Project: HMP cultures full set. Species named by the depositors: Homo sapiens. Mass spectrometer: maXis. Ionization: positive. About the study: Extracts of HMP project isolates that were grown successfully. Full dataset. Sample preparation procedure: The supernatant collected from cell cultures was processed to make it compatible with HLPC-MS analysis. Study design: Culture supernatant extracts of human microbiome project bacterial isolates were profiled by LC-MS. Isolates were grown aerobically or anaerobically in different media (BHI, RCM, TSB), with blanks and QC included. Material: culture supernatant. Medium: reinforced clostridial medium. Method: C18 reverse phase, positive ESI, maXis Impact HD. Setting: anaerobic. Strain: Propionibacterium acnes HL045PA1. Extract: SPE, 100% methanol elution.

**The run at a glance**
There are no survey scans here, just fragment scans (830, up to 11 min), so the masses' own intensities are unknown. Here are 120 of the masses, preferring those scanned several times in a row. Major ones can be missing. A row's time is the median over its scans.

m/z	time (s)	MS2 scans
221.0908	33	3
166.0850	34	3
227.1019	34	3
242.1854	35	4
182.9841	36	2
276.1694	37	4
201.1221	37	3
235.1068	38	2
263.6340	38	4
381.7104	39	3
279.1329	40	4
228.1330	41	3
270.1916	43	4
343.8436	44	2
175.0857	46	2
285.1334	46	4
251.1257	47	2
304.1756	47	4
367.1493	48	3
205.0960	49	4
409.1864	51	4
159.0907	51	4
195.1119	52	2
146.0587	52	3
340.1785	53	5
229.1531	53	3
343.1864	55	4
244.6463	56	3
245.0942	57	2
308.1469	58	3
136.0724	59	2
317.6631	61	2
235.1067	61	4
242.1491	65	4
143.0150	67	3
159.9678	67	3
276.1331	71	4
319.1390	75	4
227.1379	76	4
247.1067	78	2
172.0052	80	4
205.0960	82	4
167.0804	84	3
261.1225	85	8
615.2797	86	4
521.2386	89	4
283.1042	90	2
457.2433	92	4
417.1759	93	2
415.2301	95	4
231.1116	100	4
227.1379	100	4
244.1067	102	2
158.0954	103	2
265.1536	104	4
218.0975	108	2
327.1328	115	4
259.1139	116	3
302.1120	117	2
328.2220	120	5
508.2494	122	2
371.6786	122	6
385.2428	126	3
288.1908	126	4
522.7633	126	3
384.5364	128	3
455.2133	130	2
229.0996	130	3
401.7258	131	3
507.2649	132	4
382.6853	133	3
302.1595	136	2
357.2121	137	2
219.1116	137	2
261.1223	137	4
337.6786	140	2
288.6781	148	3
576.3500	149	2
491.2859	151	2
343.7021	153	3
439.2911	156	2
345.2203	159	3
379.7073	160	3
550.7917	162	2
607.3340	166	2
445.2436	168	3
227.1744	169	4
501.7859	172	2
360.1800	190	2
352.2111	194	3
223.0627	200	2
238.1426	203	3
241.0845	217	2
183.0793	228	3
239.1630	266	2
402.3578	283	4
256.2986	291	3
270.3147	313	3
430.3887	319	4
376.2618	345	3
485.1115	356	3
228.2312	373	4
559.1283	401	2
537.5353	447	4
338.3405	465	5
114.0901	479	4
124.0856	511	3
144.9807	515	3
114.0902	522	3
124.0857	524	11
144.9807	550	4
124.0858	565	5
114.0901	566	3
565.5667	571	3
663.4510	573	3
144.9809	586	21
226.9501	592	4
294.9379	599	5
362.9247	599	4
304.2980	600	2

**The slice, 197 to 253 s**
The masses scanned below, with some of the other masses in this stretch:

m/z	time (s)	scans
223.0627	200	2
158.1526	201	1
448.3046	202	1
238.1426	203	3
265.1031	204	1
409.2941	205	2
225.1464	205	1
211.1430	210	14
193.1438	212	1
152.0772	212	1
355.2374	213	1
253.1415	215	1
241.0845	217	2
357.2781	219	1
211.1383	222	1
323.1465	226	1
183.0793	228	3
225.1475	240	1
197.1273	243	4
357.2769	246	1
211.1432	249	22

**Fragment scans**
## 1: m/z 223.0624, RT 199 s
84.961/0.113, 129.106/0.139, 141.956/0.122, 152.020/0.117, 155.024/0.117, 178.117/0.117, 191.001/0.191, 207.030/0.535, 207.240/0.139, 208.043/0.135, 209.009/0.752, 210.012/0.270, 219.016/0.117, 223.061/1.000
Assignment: Likely siloxane background ion. A better scan would help confirm this.

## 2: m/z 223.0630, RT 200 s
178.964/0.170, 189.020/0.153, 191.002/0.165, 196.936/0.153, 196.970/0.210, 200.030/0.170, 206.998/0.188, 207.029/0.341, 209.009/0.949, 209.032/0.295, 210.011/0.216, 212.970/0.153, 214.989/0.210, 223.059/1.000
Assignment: Likely siloxane background ion. A better scan would help confirm this.

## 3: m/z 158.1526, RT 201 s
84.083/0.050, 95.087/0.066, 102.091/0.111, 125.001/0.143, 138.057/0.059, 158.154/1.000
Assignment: Ion formula probably C9H20NO+. A better scan would help confirm this.

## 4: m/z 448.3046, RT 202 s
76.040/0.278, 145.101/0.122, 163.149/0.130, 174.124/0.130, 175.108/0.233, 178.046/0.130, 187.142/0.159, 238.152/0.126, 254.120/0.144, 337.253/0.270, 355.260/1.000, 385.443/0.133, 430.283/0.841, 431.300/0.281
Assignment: Ion formula probably C26H42NO5+. Likely class: Steroids and steroid derivatives.
Fragment ions:
  431.300 = C26H41NO4+•
  355.260 = C24H35O2+ (loss of C2H7NO3)
  337.253 = C24H33O+
  163.149 = C12H19+
  145.101 = C11H13+
  76.040 = C2H6NO2+

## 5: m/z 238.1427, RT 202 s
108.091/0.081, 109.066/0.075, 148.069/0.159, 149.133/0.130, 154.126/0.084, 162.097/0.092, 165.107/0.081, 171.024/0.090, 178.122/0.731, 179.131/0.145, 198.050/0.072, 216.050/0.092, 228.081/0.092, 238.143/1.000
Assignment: C13H20NO3+; most likely C13H19NO3 as [M+H]+. No structure assigned. A better scan would help confirm this.
Fragment ions:
  238.143 = C13H20NO3+ (precursor)
  179.131 = C11H17NO+•
  178.122 = C11H16NO+ (loss of C2H4O2)
  149.133 = C11H17+ (loss of C2H3NO3)

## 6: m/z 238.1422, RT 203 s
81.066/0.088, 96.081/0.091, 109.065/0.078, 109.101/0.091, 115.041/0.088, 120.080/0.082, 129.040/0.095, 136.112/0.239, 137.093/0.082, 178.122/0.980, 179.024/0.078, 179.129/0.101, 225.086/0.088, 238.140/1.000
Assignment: Low-mass fragments fit 136.112 C9H14N+, 120.080 C8H10N+, 109.101 C8H13+, 96.081 C6H10N+. Formula candidates: C13H20NO3+ 0.25. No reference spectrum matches.

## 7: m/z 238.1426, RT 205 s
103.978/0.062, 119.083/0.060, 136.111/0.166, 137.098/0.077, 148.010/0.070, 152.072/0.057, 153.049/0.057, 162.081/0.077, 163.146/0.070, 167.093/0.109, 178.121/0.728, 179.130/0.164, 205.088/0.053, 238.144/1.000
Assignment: C13H20NO3+; most likely C13H19NO3 as [M+H]+. No structure assigned. A better scan would help confirm this.
Fragment ions:
  238.144 = C13H20NO3+ (precursor)
  179.130 = C11H17NO+•
  178.121 = C11H16NO+ (loss of C2H4O2)
  167.093 = C9H13NO2+•
  136.111 = C9H14N+ (loss of C4H6O3)

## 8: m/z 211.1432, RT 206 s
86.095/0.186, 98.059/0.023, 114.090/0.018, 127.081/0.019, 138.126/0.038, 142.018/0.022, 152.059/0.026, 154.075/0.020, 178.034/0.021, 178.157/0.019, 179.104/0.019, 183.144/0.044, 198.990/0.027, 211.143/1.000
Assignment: C11H19N2O2+; most likely C11H18N2O2 as [M+H]+. No structure assigned. Likely class: Carboxylic acids and derivatives.
Fragment ions:
  211.143 = C11H19N2O2+ (precursor)
  138.126 = C9H16N+ (loss of C2H3NO2)
  114.090 = C6H12NO+ (loss of C5H7NO)
  98.059 = C5H8NO+ (loss of C6H11NO)
  86.095 = C5H12N+ (loss of C6H7NO2)
Structure candidates for C11H18N2O2 [M+H]+, most likely first:
  Cyclo(proline-leucine), CC(C)CC1NC(=O)C2CCCN2C1=O: 0.26
  CCCCC1NC(=O)C2CCCN2C1=O: 0.09
  none of these: 0.65

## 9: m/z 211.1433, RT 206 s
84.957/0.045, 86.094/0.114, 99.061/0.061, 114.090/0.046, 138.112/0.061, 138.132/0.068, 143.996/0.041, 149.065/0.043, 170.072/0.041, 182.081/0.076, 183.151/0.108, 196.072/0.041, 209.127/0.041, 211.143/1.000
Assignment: Ion formula probably C11H19N2O2+.

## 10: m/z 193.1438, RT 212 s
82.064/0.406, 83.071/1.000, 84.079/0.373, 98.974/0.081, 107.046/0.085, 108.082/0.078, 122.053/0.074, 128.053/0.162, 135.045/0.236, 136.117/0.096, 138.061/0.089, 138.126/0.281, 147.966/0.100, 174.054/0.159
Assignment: Ion formula probably C10H17N4+. A better scan would help confirm this. Some main peaks are unassigned, so the spectrum may be mixed.

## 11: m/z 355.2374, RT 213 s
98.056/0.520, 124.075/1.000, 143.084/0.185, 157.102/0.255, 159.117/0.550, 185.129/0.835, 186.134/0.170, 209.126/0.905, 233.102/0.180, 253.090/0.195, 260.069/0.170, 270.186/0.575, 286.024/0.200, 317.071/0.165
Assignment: Ion formula probably C22H31N2O2+.

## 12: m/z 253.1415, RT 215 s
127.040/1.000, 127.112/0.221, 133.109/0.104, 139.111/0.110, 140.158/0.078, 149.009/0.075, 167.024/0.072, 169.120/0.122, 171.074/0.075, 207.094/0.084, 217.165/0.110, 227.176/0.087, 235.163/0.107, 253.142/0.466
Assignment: Mass differences fit HCl to 217.165. Low-mass fragments fit 127.112 C8H15O+. Formula candidates: C14H21O4+ 0.11. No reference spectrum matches.

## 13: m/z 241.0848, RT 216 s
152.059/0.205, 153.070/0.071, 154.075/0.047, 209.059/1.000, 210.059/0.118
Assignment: Ion formula C15H13O3+; adduct and structure open. A better scan would help confirm this.
Fragment ions:
  209.059 = C14H9O2+ (loss of CH4O)
  153.070 = C12H9+ (loss of C3H4O3)

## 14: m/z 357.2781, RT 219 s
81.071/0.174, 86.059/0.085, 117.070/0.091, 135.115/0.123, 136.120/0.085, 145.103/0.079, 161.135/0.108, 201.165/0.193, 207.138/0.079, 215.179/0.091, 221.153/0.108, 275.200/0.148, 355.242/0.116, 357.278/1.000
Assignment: Ion formula C24H37O2+; adduct and structure open.

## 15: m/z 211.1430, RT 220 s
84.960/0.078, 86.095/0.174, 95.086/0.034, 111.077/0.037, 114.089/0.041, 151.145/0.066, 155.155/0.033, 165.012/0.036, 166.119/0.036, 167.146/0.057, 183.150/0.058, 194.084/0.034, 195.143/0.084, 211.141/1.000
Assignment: Low-mass fragments fit 155.155 C9H19N2+, 95.086 C7H11+. No formula scored well. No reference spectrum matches.

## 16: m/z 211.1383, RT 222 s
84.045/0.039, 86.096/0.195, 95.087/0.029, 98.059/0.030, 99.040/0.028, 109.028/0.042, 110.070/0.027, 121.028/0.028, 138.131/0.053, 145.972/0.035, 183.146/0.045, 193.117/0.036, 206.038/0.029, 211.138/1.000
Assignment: No formula scored well. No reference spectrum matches.

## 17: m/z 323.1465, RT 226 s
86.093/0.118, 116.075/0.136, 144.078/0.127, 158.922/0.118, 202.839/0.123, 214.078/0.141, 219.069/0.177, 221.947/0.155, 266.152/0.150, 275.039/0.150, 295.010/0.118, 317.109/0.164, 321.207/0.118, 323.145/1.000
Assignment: Ion formula probably C15H24NaO6+. This ion alone may not settle the call. Some main peaks are unassigned, so the spectrum may be mixed.

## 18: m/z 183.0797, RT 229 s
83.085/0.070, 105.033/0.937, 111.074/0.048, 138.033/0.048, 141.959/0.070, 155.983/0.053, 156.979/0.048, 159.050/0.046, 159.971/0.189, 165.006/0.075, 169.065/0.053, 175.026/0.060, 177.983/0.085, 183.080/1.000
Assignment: [M+H]+ of C13H10O; best candidate, uncertain: Benzophenone, O=C(c1ccccc1)c1ccccc1.
Fragment ions:
  183.080 = C13H11O+ (precursor)
  169.065 = C12H9O+ (loss of CH2)
  105.033 = C7H5O+ (loss of C6H6)
Structure candidates for C13H10O [M+H]+, most likely first:
  Benzophenone, O=C(c1ccccc1)c1ccccc1: 0.57
  none of these: 0.43

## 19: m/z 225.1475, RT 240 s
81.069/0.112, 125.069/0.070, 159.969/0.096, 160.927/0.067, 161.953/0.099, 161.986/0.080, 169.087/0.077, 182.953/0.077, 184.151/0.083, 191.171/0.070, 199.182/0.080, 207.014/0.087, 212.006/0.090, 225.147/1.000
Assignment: Ion formula probably C13H21O3+. A better scan would help confirm this.

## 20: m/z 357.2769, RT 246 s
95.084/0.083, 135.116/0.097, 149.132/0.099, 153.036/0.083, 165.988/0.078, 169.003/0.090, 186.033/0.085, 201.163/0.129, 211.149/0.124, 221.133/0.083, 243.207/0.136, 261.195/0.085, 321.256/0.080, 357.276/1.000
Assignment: Ion formula C24H37O2+; adduct and structure open. A better scan would help confirm this.

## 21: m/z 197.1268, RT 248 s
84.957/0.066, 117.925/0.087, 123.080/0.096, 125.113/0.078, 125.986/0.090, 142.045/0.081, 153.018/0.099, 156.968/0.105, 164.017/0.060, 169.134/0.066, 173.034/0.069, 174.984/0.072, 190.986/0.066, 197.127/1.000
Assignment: Ion formula probably C10H17N2O2+. A better scan would help confirm this.

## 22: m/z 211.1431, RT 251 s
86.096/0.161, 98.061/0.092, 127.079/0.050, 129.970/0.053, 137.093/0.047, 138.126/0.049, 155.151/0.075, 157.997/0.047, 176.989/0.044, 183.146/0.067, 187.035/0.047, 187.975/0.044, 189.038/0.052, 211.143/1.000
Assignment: Ion formula C11H19N2O2+; adduct and structure open. A better scan would help confirm this.

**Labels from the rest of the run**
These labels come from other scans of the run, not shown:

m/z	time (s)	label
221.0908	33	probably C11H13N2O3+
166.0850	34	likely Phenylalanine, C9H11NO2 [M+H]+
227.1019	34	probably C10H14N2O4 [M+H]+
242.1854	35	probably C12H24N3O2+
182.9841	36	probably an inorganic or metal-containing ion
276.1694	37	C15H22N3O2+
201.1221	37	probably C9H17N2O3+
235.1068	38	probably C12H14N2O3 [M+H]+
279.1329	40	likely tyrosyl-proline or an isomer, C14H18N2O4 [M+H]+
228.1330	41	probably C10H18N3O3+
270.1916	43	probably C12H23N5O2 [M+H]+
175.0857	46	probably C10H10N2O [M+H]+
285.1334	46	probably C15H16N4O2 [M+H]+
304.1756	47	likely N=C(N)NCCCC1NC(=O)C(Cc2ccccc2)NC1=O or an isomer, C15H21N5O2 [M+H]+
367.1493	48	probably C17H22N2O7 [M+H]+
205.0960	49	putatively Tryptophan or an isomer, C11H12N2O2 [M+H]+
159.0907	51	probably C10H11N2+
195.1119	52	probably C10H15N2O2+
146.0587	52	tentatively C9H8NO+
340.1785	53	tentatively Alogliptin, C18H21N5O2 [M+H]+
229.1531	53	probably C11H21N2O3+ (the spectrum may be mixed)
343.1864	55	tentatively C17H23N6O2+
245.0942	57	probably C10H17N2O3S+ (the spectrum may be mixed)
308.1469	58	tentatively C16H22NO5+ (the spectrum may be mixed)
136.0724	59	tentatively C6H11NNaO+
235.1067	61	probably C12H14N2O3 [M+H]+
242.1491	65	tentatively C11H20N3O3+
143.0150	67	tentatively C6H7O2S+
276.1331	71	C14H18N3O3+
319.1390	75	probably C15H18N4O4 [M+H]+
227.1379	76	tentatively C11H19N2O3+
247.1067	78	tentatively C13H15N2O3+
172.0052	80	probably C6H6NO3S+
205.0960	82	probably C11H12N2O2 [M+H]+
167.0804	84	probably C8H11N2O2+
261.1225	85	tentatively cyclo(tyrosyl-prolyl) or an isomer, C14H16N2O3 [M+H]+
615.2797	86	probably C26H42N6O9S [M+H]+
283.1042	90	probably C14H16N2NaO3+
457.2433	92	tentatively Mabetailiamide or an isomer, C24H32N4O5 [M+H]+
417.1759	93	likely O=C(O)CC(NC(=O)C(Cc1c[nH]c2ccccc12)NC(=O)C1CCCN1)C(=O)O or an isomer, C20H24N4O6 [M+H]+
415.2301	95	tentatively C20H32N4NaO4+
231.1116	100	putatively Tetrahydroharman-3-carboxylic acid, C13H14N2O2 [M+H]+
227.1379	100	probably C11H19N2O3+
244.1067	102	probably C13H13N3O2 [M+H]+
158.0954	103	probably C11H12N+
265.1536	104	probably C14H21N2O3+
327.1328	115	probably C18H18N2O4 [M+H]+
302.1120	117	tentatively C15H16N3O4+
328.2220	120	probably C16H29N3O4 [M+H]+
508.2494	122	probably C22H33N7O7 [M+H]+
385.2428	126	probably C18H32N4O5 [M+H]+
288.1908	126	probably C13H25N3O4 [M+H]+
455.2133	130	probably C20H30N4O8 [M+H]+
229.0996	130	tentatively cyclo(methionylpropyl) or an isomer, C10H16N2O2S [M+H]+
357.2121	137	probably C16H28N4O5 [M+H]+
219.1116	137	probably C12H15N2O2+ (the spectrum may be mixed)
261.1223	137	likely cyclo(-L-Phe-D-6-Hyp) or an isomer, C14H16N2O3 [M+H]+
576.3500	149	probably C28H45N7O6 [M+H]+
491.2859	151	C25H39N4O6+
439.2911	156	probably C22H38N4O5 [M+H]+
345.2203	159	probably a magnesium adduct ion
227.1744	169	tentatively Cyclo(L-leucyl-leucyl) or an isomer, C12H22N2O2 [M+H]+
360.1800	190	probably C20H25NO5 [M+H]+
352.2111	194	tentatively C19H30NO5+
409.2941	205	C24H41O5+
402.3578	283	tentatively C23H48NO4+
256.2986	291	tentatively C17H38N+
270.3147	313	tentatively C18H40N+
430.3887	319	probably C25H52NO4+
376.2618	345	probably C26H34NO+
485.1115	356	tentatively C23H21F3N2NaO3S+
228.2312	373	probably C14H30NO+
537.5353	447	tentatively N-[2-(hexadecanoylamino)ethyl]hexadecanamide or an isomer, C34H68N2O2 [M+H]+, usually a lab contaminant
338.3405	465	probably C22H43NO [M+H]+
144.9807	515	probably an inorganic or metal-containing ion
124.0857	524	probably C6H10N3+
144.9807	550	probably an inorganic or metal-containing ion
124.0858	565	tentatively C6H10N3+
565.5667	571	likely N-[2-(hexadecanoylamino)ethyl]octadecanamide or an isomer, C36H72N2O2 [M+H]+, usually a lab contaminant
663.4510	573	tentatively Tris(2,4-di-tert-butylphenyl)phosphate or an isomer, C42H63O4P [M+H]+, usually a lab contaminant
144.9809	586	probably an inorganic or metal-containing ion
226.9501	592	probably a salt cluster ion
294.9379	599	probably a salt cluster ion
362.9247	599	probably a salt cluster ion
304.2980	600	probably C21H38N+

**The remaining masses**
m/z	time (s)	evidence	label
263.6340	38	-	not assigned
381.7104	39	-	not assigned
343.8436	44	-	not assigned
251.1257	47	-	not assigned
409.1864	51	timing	probably [2M+H]+ of the molecule that gives 205.0960 (putatively Tryptophan or an isomer)
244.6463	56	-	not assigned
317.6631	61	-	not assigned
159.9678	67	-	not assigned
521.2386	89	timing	probably [2M+H]+ of the molecule that gives 261.1225 (tentatively cyclo(tyrosyl-prolyl) or an isomer)
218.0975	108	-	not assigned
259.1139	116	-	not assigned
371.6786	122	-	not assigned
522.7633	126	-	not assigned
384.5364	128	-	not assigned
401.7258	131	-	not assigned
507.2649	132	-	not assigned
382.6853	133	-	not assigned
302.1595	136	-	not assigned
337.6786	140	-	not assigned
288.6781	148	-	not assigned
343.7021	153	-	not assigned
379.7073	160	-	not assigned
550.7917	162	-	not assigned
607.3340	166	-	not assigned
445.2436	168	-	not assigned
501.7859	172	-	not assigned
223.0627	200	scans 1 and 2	probably a siloxane background ion
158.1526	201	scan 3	tentatively C9H20NO+
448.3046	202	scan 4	tentatively C26H42NO5+
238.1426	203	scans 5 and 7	probably C13H19NO3 [M+H]+
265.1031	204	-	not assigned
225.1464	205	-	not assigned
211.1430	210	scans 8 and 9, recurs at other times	probably C11H18N2O2 [M+H]+ (perhaps background, or a peak's tail)
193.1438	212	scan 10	tentatively C10H17N4+ (the spectrum may be mixed)
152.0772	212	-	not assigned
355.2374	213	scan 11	tentatively C22H31N2O2+
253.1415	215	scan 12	not assigned
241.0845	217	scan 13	probably C15H13O3+
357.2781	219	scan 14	probably C24H37O2+
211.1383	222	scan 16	not assigned
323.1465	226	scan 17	tentatively C15H24NaO6+ (the spectrum may be mixed)
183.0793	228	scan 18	tentatively Benzophenone, C13H10O [M+H]+, usually a lab contaminant
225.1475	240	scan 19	tentatively C13H21O3+
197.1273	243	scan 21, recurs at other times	tentatively C10H17N2O2+ (perhaps background, or a peak's tail)
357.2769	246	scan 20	probably C24H37O2+
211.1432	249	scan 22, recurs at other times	probably C11H19N2O2+ (perhaps background, or a peak's tail)
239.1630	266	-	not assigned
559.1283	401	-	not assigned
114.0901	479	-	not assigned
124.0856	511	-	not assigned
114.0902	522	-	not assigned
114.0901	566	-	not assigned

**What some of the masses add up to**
- At 49 s, 2 masses probably come from one molecule, putatively Tryptophan or an isomer (C11H12N2O2): 205.0960 [M+H]+ and 409.1864 [2M+H]+.
- At 85 s, 2 masses probably come from one molecule, tentatively cyclo(tyrosyl-prolyl) or an isomer (C14H16N2O3): 261.1225 [M+H]+ and 521.2386 [2M+H]+.